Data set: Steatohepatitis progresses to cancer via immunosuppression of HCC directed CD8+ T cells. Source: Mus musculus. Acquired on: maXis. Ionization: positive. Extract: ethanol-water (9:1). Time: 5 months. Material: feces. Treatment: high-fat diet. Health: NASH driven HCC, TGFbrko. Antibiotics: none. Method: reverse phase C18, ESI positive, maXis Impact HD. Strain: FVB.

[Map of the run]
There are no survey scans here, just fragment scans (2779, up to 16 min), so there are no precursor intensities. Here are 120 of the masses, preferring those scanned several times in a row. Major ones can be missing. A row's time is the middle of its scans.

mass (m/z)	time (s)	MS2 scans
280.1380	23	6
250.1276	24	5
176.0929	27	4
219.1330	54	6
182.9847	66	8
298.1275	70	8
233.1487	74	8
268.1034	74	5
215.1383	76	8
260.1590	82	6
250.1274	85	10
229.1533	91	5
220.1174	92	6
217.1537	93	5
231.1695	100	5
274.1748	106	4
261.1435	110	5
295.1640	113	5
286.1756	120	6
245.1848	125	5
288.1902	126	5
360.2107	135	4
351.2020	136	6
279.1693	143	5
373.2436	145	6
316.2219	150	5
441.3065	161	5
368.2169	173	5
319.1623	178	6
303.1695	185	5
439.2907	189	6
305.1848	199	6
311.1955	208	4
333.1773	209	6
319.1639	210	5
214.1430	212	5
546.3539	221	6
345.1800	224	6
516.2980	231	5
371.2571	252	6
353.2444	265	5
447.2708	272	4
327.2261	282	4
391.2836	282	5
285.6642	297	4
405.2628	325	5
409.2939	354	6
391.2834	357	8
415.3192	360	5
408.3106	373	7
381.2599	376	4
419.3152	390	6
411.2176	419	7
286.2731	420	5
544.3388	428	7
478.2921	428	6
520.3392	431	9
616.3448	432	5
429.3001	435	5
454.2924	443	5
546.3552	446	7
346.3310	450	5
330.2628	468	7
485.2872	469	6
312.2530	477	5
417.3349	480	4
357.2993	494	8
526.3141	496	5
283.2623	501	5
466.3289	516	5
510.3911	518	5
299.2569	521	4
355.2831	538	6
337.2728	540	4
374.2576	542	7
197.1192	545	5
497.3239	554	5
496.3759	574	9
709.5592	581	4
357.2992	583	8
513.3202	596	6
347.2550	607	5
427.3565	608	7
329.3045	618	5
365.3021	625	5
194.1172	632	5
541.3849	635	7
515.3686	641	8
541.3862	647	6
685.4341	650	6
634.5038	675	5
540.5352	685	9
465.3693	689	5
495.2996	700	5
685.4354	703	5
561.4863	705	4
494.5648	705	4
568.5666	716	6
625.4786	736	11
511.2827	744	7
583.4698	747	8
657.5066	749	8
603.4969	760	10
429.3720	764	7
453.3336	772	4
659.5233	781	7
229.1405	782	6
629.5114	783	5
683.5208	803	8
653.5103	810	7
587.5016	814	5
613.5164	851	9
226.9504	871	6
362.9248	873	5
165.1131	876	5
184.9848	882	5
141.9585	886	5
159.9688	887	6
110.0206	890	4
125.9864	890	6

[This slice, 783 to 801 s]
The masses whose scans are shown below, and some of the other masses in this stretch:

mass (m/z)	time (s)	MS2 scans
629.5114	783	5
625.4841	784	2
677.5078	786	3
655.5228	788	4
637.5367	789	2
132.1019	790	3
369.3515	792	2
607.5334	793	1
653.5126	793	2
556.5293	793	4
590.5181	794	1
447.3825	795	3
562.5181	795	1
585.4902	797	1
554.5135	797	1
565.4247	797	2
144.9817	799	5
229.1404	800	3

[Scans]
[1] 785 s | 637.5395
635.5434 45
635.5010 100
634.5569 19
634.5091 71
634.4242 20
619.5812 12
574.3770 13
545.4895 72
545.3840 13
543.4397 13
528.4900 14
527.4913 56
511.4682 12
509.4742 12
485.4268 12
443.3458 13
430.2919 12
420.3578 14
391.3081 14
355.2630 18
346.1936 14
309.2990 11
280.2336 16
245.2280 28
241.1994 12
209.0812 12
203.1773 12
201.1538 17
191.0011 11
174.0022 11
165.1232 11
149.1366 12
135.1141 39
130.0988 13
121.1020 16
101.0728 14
Best ion formula, uncertain: C39H73O6+. Much of the strong signal is not assigned to this ion.

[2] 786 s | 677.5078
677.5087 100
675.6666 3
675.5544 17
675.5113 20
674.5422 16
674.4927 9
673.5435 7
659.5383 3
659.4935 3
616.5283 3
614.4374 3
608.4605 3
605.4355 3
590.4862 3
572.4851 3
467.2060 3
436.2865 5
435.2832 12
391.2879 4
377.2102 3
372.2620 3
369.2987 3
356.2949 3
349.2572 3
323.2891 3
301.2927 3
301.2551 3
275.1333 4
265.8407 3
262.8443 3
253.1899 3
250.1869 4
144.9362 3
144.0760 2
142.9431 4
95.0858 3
Best ion formula, uncertain: C37H70N2NaO7+. Another ion of the same compound would help confirm this.

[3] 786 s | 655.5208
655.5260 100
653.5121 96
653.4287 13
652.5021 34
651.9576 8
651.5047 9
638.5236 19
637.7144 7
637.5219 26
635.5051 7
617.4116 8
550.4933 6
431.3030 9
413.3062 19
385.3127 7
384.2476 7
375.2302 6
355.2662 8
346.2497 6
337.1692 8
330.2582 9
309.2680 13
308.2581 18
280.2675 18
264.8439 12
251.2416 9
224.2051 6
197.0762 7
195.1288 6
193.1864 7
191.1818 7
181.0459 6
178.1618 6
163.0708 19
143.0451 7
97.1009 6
The ion is C37H71N2O7+. This scan alone may not settle the call.

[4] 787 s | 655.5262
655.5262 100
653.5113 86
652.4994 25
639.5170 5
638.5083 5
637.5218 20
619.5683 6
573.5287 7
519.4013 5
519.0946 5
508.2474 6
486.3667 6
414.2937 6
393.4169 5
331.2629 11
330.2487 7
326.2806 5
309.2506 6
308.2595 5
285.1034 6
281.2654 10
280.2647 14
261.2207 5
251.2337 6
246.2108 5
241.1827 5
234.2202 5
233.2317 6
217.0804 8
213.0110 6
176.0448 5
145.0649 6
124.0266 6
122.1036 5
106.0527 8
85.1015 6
The ion is C37H71N2O7+. This scan alone may not settle the call.

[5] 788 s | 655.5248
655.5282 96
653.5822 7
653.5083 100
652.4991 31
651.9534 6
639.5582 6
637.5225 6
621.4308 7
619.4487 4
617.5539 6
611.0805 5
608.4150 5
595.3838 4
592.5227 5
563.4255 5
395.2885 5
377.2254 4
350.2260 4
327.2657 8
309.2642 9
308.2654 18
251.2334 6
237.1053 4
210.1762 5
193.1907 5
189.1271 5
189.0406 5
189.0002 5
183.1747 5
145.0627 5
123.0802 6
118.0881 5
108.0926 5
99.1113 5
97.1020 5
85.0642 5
The ion is C37H71N2O7+. This scan alone may not settle the call.

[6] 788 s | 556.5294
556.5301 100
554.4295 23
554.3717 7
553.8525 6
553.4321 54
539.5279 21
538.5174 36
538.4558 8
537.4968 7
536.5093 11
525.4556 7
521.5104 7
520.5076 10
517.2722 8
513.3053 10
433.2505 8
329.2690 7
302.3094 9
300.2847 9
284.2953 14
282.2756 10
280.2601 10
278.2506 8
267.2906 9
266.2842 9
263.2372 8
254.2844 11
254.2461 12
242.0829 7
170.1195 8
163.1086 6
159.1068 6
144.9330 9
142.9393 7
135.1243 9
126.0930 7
Best ion formula, uncertain: C34H70NO4+.

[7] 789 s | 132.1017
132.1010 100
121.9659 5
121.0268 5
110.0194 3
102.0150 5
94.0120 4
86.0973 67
The ion is C6H14NO2+. This scan alone may not settle the call.

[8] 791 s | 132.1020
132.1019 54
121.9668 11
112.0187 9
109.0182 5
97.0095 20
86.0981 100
The ion is C6H14NO2+. This scan alone may not settle the call.

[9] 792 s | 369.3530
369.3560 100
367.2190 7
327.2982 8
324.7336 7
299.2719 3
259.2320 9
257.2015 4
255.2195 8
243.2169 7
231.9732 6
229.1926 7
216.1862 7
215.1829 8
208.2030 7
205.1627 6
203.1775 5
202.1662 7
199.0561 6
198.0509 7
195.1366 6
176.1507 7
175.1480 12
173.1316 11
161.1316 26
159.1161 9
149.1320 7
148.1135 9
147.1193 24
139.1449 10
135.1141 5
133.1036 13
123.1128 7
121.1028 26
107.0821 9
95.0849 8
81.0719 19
Small ions: 173.1316 C13H17+, 161.1316 C12H17+, 159.1161 C12H15+, 149.1320 C11H17+, 95.0849 C7H11+.

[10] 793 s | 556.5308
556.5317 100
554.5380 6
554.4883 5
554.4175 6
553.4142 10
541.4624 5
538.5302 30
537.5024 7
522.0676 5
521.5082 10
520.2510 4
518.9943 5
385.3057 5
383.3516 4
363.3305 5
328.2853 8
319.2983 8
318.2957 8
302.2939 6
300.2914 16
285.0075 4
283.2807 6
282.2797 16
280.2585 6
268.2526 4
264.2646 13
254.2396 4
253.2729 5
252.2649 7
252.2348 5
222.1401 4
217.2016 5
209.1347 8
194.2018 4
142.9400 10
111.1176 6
Best ion formula, uncertain: C34H70NO4+.

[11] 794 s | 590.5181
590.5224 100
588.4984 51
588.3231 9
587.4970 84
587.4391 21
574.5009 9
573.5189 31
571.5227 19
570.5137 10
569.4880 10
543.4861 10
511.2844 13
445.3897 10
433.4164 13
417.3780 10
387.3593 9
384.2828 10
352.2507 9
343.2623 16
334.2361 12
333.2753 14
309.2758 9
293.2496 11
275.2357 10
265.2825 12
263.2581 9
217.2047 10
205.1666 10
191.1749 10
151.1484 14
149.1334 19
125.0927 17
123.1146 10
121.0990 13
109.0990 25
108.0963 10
Mass differences fit HF to 570.5137. Small ions: 151.1484 C11H19+.

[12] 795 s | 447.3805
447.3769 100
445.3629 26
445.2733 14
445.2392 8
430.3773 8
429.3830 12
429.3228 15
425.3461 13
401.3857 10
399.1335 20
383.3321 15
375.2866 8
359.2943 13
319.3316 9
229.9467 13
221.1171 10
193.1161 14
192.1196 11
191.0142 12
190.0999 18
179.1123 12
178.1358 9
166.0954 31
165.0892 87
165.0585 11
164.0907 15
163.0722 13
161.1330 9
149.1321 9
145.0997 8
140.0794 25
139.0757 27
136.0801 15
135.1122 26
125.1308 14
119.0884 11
Small ions: 161.1330 C12H17+, 149.1321 C11H17+, 135.1122 C5H15N2O2+.

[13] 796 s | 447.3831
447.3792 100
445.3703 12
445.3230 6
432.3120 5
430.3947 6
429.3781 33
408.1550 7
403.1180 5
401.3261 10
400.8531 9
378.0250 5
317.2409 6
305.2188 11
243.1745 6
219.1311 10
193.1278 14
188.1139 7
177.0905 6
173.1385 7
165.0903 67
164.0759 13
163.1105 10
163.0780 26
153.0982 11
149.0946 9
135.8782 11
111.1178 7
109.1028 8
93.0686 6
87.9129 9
C29H51O3+; most likely C29H50O3 as [M+H]+. No structure assigned.

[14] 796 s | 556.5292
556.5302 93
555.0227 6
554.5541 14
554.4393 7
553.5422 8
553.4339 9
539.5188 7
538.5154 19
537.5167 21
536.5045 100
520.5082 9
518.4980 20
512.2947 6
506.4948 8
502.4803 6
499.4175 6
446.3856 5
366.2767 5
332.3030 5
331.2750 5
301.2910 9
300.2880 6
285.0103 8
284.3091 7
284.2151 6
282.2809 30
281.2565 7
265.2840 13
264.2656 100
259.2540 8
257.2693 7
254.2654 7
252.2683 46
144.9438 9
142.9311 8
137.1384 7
Best ion formula, uncertain: C34H70NO4+. This scan alone may not settle the call.

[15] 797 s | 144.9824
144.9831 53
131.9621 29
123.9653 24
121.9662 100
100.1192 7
Best ion formula, uncertain: C5H2N2NaS+. This scan alone may not settle the call. Much of the strong signal is not assigned to this ion.

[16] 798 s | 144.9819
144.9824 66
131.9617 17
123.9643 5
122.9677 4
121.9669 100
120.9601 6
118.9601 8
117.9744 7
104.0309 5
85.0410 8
Reads as inorganic or metal-containing ion. Confidence 0.80.

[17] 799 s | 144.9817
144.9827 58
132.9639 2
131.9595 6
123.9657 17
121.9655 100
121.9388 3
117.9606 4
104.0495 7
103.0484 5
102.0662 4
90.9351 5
Reads as inorganic or metal-containing ion. Confidence 0.80.

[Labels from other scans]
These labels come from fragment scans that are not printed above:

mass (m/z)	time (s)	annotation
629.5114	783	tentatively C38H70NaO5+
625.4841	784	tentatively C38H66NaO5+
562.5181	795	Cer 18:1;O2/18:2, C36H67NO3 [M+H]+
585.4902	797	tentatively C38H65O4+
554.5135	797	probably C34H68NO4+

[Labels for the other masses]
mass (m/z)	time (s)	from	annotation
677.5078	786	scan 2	tentatively C37H70N2NaO7+
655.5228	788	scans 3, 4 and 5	probably C37H71N2O7+
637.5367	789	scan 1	tentatively C39H73O6+ (the spectrum may be mixed)
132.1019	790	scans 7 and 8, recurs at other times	probably C6H14NO2+ (perhaps background, or a peak's tail)
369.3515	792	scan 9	not assigned
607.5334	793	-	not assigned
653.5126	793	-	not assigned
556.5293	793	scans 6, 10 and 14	tentatively C34H70NO4+
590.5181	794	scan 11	not assigned
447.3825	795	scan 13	probably C29H50O3 [M+H]+
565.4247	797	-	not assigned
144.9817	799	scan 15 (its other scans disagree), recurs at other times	tentatively C5H2N2NaS+ (the spectrum may be mixed) (perhaps background, or a peak's tail)
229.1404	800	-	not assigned